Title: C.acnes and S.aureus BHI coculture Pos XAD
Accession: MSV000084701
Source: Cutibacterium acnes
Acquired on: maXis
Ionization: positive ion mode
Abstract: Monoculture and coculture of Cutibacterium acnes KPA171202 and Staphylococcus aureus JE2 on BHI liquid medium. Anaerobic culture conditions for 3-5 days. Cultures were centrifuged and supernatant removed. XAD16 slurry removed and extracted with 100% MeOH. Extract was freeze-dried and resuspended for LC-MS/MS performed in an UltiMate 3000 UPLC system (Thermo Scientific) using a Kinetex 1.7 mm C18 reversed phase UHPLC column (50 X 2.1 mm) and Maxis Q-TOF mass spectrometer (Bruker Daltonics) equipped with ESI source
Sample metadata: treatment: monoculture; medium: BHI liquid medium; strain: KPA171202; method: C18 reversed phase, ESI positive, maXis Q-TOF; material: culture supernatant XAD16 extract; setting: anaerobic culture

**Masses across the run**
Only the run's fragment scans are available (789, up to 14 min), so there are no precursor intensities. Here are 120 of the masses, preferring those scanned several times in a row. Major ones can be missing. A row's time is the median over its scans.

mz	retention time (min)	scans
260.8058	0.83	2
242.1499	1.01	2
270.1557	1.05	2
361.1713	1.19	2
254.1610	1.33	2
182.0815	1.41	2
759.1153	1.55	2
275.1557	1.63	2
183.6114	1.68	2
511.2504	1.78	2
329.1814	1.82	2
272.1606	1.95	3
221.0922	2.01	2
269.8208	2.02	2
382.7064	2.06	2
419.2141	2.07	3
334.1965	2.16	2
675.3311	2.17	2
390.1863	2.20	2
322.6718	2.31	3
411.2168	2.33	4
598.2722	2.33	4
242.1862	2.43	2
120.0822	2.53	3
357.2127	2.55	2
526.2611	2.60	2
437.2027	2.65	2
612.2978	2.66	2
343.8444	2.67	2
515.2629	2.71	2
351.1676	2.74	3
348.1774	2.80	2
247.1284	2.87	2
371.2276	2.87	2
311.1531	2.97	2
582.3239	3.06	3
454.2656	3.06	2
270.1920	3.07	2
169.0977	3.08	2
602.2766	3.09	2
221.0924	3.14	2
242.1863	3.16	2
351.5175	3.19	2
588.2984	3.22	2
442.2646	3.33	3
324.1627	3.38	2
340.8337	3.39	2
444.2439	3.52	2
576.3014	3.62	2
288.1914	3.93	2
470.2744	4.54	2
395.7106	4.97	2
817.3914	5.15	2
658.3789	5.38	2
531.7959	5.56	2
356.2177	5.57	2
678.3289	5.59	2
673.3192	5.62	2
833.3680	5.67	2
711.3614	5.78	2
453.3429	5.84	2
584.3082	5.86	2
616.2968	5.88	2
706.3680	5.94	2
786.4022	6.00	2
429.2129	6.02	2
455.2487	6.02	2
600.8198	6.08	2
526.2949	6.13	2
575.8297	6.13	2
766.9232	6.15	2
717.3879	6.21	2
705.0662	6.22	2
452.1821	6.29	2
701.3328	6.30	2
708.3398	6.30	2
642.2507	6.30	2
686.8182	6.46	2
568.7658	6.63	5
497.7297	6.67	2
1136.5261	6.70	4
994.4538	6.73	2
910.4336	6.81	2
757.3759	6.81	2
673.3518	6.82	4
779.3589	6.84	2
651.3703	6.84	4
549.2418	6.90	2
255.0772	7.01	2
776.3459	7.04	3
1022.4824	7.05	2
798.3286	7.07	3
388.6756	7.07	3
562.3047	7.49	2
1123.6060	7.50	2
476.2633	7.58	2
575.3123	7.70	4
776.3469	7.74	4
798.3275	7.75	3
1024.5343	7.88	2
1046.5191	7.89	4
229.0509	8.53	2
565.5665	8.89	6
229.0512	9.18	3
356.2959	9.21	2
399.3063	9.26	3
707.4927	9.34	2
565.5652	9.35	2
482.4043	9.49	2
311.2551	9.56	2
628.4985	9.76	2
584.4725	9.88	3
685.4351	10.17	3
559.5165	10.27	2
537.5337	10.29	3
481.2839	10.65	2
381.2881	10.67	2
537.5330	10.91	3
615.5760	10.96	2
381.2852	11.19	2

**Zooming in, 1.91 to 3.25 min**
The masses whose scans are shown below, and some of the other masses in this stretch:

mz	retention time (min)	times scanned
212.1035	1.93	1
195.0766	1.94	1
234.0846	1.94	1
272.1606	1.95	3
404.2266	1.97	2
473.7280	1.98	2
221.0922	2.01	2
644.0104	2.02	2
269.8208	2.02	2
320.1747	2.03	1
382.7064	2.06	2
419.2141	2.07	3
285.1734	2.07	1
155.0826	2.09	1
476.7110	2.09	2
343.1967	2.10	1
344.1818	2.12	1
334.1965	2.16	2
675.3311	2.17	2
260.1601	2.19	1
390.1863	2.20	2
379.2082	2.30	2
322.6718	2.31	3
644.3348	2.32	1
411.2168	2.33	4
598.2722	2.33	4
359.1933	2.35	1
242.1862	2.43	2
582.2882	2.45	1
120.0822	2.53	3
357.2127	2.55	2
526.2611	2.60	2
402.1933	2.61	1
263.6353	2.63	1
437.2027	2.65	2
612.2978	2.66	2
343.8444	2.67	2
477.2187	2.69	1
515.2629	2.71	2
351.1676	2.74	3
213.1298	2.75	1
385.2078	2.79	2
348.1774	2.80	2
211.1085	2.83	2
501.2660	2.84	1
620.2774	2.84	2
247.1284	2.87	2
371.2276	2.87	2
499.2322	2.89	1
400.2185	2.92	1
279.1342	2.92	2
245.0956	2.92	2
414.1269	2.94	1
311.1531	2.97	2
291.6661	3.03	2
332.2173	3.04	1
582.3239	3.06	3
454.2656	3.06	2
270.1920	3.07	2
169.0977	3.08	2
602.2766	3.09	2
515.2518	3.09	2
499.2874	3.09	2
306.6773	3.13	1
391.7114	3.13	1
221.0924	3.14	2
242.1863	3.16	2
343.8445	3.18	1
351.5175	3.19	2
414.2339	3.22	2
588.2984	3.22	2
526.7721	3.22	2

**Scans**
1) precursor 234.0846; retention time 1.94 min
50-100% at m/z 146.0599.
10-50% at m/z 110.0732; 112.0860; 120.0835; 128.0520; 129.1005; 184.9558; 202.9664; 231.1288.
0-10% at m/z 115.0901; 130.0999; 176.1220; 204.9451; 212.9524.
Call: Ion C9H13N3NaO3+, likely [M+Na]+ of C9H13N3O3; structure open. Likely class: Carboxylic acids and derivatives. Another ion of the same compound would help confirm this.
Peaks: 146.0599 C9H8NO+ | 112.0860 C5H10N3+

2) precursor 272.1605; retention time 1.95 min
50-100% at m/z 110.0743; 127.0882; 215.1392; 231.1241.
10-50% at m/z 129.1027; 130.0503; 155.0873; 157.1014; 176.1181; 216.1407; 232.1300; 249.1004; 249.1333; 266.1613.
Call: Ion C12H22N3O4+, likely [M+H]+ of C12H21N3O4; structure open. Much of the strong signal is not assigned to this ion.

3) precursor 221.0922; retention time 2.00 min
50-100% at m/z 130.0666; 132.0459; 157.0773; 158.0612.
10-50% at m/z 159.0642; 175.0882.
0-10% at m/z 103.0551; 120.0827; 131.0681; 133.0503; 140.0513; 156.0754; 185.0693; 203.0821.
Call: Best ion formula, uncertain: C11H13N2O3+. This scan alone may not settle the call.

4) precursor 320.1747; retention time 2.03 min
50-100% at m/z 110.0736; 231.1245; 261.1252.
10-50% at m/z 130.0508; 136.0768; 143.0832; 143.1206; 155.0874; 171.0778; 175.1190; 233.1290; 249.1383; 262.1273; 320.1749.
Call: No formula scored well. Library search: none.

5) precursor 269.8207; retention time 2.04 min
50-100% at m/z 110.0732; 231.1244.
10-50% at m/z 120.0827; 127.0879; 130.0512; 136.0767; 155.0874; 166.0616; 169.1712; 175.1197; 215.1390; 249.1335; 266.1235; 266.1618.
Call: No formula scored well. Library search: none.

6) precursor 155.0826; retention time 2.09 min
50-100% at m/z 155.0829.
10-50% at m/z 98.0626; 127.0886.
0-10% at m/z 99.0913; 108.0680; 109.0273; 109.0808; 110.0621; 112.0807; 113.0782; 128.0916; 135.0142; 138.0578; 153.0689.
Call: Neutral losses: CO to 127.0886. By mass alone: 99.0913 C5H11N2+. No formula scored well. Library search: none.

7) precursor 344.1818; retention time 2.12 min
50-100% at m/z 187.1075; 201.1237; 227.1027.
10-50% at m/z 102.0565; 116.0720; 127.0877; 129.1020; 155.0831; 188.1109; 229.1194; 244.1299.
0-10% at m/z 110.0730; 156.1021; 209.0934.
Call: Best ion formula, uncertain: C15H26N3O6+.
Peaks: 229.1194 C13H15N3O+• | 227.1027 C10H15N2O4+ | 201.1237 C9H17N2O3+ | 187.1075 C8H15N2O3+ | 156.1021 C8H14NO2+ | 129.1020 C6H13N2O+

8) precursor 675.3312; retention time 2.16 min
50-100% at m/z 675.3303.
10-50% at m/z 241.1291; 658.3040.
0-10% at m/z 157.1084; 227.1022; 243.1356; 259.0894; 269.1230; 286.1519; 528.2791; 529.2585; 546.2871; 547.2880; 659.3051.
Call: Ion C27H47N8O12+, likely [M+H]+ of C27H46N8O12; structure open. Likely class: Polypeptides.
Peaks: 675.3303 precursor | 658.3040 C27H44N7O12+ (NH3 lost) | 546.2871 C22H40N7O9+ | 241.1291 C10H17N4O3+ | 157.1084 C6H13N4O+
Possible structures for C27H46N8O12 [M+H]+ (probability): CC(C)CC(NC(=O)C(CCC(=O)O)NC(=O)C(N)CCCN=C(N)N)C(=O)NC(CCC(=O)O)C(=O)NC(CCC(=O)O)C(=O)O, p=0.16 | CCC(C)C(NC(=O)C(CCC(=O)O)NC(=O)C(N)CCCNC(=N)N)C(=O)NC(CCC(=O)O)C(=O)NC(CCC(=O)O)C(=O)O (in silico), p=0.05 | not listed, p=0.79

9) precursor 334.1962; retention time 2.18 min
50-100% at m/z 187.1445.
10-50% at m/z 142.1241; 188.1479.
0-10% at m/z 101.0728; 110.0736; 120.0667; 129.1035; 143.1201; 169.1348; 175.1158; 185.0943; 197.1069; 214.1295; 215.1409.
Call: Ion C14H28N3O6+, likely [M+H]+ of C14H27N3O6; structure open. This scan alone may not settle the call.
Peaks: 187.1445 C9H19N2O2+

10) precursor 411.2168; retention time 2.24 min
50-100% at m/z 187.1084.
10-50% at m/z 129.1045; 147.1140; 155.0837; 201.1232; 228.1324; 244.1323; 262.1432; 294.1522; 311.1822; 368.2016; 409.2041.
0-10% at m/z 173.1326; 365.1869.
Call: By mass alone: 173.1326 C13H17+. No formula scored well. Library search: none.

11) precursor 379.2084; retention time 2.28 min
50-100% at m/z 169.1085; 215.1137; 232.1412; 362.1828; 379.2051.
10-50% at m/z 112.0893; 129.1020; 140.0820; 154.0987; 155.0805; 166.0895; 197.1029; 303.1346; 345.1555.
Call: Likely Arg-Gly-Phe, NC(N)=NCCCC(N)C(=O)NCC(=O)NC(Cc1ccccc1)C(=O)O or a close isomer (C17H26N6O4, [M+H]+). Likely class: Polypeptides.
Peaks: 379.2051 precursor | 362.1828 C17H24N5O4+ (NH3 lost) | 215.1137 C8H15N4O3+ | 197.1029 C8H13N4O2+ | 169.1085 C7H13N4O+ | 155.0805 C7H11N2O2+ | 140.0820 C6H10N3O+ | 129.1020 C6H13N2O+

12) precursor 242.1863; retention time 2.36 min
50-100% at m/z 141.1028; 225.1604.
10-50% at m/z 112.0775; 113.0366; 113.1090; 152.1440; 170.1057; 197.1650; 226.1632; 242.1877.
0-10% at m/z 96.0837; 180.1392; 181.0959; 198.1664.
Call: Best ion formula, uncertain: C12H24N3O2+. This scan alone may not settle the call.
Peaks: 242.1877 precursor | 225.1604 C12H21N2O2+ (NH3 lost) | 197.1650 C11H21N2O+ (CH3NO lost) | 141.1028 C7H13N2O+
Possible structures for C12H23N3O2 [M+H]+ (probability): 3-(4-aminobutyl)-6-(2-methylpropyl)piperazine-2,5-dione, CC(C)CC1NC(=O)C(CCCCN)NC1=O, p=0.33 | 3-(4-aminobutyl)-6-[(2S)-butan-2-yl]piperazine-2,5-dione, CCC(C)C1NC(=O)C(CCCCN)NC1=O (in silico), p=0.08 | not listed, p=0.59

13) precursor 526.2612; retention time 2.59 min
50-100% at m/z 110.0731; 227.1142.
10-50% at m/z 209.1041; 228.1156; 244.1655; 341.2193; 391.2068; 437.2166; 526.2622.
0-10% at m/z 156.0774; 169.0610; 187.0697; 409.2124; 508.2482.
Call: Tentatively CC(C)CC(NC(=O)CNC(=O)C(N)CCC(=O)O)C(=O)NC(Cc1cnc[nH]1)C(=O)NC(C)C(=O)O or a related isomer (C22H35N7O8, [M+H]+). Likely class: Polypeptides.
Peaks: 526.2622 precursor | 508.2482 C22H34N7O7+ (H2O lost) | 244.1655 C11H22N3O3+ | 209.1041 C11H15NO3+• | 169.0610 C7H9N2O3+
Possible structures for C22H35N7O8 [M+H]+ (probability): CC(C)CC(NC(=O)CNC(=O)C(N)CCC(=O)O)C(=O)NC(Cc1cnc[nH]1)C(=O)NC(C)C(=O)O, p=0.24 | CCC(C)C(NC(=O)CNC(=O)C(N)CCC(=O)O)C(=O)NC(Cc1cnc[nH]1)C(=O)NC(C)C(=O)O (in silico), p=0.03 | not listed, p=0.73

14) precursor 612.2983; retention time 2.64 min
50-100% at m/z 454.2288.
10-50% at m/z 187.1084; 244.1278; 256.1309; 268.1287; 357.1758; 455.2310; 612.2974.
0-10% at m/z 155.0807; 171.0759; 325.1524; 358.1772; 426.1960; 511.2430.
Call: Best ion formula, uncertain: C26H42N7O10+.
Peaks: 612.2974 precursor | 454.2288 C20H32N5O7+ | 426.1960 C18H28N5O7+ | 244.1278 C10H18N3O4+ | 171.0759 C7H11N2O3+ | 155.0807 C7H11N2O2+

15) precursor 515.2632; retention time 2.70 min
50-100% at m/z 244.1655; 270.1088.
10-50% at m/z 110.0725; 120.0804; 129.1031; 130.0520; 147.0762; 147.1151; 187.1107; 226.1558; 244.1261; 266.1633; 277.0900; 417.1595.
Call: By mass alone: 120.0804 C8H10N+. No formula scored well. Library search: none.

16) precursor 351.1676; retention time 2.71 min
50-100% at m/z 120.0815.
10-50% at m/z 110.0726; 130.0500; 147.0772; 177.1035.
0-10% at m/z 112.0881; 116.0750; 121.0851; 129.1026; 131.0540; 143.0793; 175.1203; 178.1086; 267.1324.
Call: Ion formula C16H23N4O5+; adduct and structure open.

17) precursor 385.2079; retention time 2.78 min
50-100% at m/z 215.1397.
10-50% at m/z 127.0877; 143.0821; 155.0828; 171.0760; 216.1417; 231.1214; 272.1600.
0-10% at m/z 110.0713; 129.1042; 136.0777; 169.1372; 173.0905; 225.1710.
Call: Best ion formula, uncertain: C17H29N4O6+.
Peaks: 272.1600 C12H22N3O4+ | 231.1214 C11H19O5+ | 225.1710 C11H21N4O+ | 215.1397 C13H17N3+• | 173.0905 C7H13N2O3+ | 171.0760 C7H11N2O3+ | 110.0713 C5H8N3+

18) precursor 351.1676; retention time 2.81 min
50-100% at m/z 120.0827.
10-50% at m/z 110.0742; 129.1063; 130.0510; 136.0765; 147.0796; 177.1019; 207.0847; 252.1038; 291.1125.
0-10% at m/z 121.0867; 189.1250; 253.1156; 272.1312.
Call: Ion formula C16H23N4O5+; adduct and structure open. This scan alone may not settle the call. Much of the strong signal is not assigned to this ion.

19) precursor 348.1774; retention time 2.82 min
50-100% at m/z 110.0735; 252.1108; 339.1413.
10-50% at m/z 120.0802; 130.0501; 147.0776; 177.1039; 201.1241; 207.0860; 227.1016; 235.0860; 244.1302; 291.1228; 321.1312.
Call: By mass alone: 130.0501 C5H8NO3+, 120.0802 C8H10N+. No formula scored well. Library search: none.

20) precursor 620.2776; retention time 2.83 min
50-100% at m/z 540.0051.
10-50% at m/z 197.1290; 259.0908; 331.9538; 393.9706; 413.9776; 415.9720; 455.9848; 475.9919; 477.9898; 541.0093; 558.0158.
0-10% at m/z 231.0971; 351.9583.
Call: Ion formula C25H42N5O13+; adduct and structure open. This scan alone may not settle the call. Much of the strong signal is not assigned to this ion.

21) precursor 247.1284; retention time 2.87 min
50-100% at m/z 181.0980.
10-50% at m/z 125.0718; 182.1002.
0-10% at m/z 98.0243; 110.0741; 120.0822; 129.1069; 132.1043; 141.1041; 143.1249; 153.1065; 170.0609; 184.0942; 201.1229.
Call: Ion formula C10H19N2O5+; adduct and structure open. This scan alone may not settle the call.

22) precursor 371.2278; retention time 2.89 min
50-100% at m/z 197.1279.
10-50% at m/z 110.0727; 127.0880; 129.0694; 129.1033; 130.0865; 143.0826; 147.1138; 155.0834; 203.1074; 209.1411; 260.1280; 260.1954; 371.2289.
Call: Ion C17H31N4O5+, likely [M+H]+ of C17H30N4O5; structure open.
Peaks: 371.2289 precursor | 260.1954 C12H26N3O3+ | 260.1280 C15H18NO3+ | 209.1411 C12H19NO2+• | 197.1279 C10H17N2O2+ | 130.0865 C6H12NO2+ | 129.0694 C10H9+
Possible structures for C17H30N4O5 [M+H]+ (probability): Pyroglutamylisoleucyllysine, CCC(C)C(NC(=O)C1CCC(=O)N1)C(=O)NC(CCCCN)C(=O)O, p=0.11 | PyroGlu-Leu-Lys, CC(C)CC(NC(=O)C1CCC(=O)N1)C(=O)NC(CCCCN)C(=O)O, p=0.11 | not listed, p=0.78

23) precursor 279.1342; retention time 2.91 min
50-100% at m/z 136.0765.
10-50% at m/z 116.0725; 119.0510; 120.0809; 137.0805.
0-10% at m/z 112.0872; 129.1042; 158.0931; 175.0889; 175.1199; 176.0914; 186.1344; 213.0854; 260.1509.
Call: Best ion formula, uncertain: C14H19N2O4+. This scan alone may not settle the call.

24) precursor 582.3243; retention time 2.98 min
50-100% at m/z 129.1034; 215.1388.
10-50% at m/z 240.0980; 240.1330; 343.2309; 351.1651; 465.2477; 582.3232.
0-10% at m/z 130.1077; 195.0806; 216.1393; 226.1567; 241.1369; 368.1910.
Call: Ion C26H44N7O8+, likely [M+H]+ of C26H43N7O8; structure open.
Peaks: 582.3232 precursor | 368.1910 C16H26N5O5+ | 351.1651 C16H23N4O5+ | 240.1330 C11H18N3O3+ | 215.1388 C10H19N2O3+ | 195.0806 C14H11O+

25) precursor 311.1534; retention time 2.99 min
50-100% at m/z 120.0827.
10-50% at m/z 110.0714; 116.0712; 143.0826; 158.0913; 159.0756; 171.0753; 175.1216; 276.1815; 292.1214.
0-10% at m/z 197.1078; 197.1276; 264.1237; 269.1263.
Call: By mass alone: 159.0756 C6H11N2O3+, 158.0913 C6H12N3O2+, 116.0712 C5H10NO2+. No formula scored well. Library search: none.

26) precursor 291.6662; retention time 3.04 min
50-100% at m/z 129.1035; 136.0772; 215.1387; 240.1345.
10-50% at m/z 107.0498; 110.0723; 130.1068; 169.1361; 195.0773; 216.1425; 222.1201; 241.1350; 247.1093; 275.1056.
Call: No formula scored well. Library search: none.

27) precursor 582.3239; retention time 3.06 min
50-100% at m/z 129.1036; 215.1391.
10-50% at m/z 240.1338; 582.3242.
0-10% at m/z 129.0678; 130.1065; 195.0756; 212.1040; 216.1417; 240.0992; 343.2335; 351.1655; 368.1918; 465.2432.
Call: Ion C26H44N7O8+, likely [M+H]+ of C26H43N7O8; structure open.
Peaks: 582.3242 precursor | 465.2432 C21H33N6O6+ | 368.1918 C16H26N5O5+ | 351.1655 C16H23N4O5+ | 343.2335 C16H31N4O4+ | 240.1338 C11H18N3O3+ | 240.0992 C11H10N7+ | 215.1391 C10H19N2O3+ | 195.0756 C9H11N2O3+

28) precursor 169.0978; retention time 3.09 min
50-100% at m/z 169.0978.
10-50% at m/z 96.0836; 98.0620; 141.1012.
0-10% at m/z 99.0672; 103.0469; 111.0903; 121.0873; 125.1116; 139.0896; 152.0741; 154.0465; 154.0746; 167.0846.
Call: Ion formula C8H13N2O2+; adduct and structure open. This scan alone may not settle the call.

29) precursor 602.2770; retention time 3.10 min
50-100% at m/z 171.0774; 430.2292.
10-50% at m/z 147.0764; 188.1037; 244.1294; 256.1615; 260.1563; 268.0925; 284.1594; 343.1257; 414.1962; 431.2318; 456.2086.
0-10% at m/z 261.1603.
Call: Ion C24H40N7O11+, likely [M+H]+ of C24H39N7O11; structure open. Likely class: Carboxylic acids and derivatives.
Peaks: 456.2086 C19H30N5O8+ | 256.1615 C7H22N5O5+ | 147.0764 C5H11N2O3+

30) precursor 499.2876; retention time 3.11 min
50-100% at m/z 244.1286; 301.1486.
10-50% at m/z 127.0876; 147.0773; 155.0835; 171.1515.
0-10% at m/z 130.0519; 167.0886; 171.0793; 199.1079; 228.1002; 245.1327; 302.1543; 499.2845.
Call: Ion C22H39N6O7+, likely [M+H]+ of C22H38N6O7; structure open.
Peaks: 499.2845 precursor | 301.1486 C12H21N4O5+ | 244.1286 C10H18N3O4+ | 228.1002 C14H14NO2+ | 199.1079 C9H15N2O3+ | 171.0793 C12H11O+
Possible structures for C22H38N6O7 [M+H]+ (probability): CC(C)C(N)C(=O)NC(C(=O)NCC(=O)N1CCCC1C(=O)NC(CCC(N)=O)C(=O)O)C(C)C (in silico), p=0.17 | not listed, p=0.83

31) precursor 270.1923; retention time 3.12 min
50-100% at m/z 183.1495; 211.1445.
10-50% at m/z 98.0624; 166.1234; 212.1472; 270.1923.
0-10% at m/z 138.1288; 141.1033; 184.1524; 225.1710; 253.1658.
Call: Tentatively cyclo(L-Leu-Arg), CC(C)CC1NC(=O)C(CCCNC(=N)N)NC1=O or a related isomer (C12H23N5O2, [M+H]+). This scan alone may not settle the call.
Peaks: 270.1923 precursor | 253.1658 C12H21N4O2+ (NH3 lost) | 211.1445 C11H19N2O2+ (CH5N3 lost) | 183.1495 C10H19N2O+ (C2H5N3O lost)

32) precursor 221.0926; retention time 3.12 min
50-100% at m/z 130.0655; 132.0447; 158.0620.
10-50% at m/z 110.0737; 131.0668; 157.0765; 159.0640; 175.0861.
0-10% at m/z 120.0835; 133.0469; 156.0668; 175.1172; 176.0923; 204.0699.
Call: Ion C11H13N2O3+, likely [M+H]+ of C11H12N2O3; structure open. This scan alone may not settle the call.
Peaks: 175.0861 C10H11N2O+ (CH2O2 lost) | 157.0765 C10H9N2+ (CH2O2 + H2O lost) | 132.0447 C8H6NO+ (C3H7NO2 lost) | 130.0655 C9H8N+ (C2H5NO3 lost)
Possible structures for C11H12N2O3 [M+H]+ (probability): Oxindolylalanine, NC(CC1C(=O)Nc2ccccc21)C(=O)O, p=0.35 | 2-amino-3-(3-hydroxyindol-3-yl)propanoic acid, NC(CC1(O)C=Nc2ccccc21)C(=O)O, p=0.05 | 2-(3-amino-2-oxo-3,4-dihydro-1H-quinolin-4-yl)acetic acid, NC1C(=O)Nc2ccccc2C1CC(=O)O, p=0.04 | not listed, p=0.56

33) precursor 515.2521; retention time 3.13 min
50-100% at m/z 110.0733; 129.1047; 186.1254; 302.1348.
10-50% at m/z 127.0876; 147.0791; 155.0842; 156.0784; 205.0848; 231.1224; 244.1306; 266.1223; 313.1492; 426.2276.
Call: By mass alone: 155.0842 C12H11+. No formula scored well. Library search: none.

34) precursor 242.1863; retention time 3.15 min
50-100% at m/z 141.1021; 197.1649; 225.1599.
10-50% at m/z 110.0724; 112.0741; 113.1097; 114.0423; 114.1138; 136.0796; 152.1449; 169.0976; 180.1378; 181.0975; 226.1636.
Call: Ion C12H24N3O2+, likely [M+H]+ of C12H23N3O2; structure open.
Peaks: 225.1599 C12H21N2O2+ (NH3 lost) | 197.1649 C11H21N2O+ (CH3NO lost) | 180.1378 C11H18NO+ (CH6N2O lost) | 169.0976 C8H13N2O2+ (C4H11N lost) | 141.1021 C7H13N2O+
Possible structures for C12H23N3O2 [M+H]+ (probability): 3-(4-aminobutyl)-6-(2-methylpropyl)piperazine-2,5-dione, CC(C)CC1NC(=O)C(CCCCN)NC1=O, p=0.25 | 3-(4-aminobutyl)-6-[(2S)-butan-2-yl]piperazine-2,5-dione, CCC(C)C1NC(=O)C(CCCCN)NC1=O (in silico), p=0.06 | not listed, p=0.69

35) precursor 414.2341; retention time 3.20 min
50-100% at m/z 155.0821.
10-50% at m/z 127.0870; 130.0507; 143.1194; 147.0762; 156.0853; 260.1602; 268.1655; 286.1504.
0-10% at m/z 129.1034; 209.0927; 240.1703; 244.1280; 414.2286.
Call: Ion formula C18H32N5O6+; adduct and structure open.

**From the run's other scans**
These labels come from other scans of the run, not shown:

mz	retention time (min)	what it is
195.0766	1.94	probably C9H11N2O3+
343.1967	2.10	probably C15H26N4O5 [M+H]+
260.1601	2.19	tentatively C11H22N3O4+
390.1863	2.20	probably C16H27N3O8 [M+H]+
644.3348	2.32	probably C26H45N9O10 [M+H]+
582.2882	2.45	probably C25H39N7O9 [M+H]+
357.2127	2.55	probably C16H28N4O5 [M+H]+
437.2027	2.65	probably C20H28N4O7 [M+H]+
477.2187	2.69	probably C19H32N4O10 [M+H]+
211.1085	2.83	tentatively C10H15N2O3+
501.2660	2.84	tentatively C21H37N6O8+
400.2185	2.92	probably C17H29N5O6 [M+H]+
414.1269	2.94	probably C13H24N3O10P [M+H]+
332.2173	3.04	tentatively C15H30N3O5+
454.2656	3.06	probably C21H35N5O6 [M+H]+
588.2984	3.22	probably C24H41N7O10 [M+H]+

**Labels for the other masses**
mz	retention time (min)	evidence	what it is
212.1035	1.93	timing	probably [M+H]+ of the molecule that gives 234.0846 (C9H13N3O3)
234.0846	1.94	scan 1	probably C9H13N3O3 [M+Na]+
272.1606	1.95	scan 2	probably C12H21N3O4 [M+H]+ (the spectrum may be mixed)
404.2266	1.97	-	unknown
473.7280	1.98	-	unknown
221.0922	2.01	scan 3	tentatively C11H13N2O3+
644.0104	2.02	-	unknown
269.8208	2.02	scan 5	unknown
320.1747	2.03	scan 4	unknown
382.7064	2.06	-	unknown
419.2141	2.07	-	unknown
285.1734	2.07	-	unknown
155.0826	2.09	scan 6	unknown
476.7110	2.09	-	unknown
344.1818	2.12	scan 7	tentatively C15H26N3O6+
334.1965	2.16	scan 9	probably C14H27N3O6 [M+H]+
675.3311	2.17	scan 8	probably C27H46N8O12 [M+H]+
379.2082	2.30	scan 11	likely Arg-Gly-Phe or an isomer, C17H26N6O4 [M+H]+
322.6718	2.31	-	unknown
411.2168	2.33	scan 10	unknown
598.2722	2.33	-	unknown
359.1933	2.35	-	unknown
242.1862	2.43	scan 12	tentatively C12H24N3O2+
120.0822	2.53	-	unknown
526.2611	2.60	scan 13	tentatively CC(C)CC(NC(=O)CNC(=O)C(N)CCC(=O)O)C(=O)NC(Cc1cnc[nH]1)C(=O)NC(C)C(=O)O or an isomer, C22H35N7O8 [M+H]+
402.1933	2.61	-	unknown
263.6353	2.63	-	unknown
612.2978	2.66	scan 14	tentatively C26H42N7O10+
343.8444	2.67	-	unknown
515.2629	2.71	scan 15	unknown
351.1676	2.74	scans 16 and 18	probably C16H23N4O5+
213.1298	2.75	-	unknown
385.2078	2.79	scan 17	tentatively C17H29N4O6+
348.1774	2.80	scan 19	unknown
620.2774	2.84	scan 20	probably C25H42N5O13+ (the spectrum may be mixed)
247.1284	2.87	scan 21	probably C10H19N2O5+
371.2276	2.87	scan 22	probably C17H30N4O5 [M+H]+
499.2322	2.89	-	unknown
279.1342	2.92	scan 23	tentatively C14H19N2O4+
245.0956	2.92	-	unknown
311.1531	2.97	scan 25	unknown
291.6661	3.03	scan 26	unknown
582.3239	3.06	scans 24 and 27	probably C26H43N7O8 [M+H]+
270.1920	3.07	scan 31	tentatively cyclo(L-Leu-Arg) or an isomer, C12H23N5O2 [M+H]+
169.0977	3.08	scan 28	probably C8H13N2O2+
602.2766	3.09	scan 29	probably C24H39N7O11 [M+H]+
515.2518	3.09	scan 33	unknown
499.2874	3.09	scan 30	probably C22H38N6O7 [M+H]+
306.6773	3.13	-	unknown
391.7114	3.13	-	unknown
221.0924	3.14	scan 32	probably C11H12N2O3 [M+H]+
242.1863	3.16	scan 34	probably C12H23N3O2 [M+H]+
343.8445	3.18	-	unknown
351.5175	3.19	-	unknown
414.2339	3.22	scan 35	probably C18H32N5O6+
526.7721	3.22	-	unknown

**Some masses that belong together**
- At 1.94 min, 2 masses probably come from one molecule, C9H13N3O3: 234.0846 [M+Na]+ and 212.1035 [M+H]+.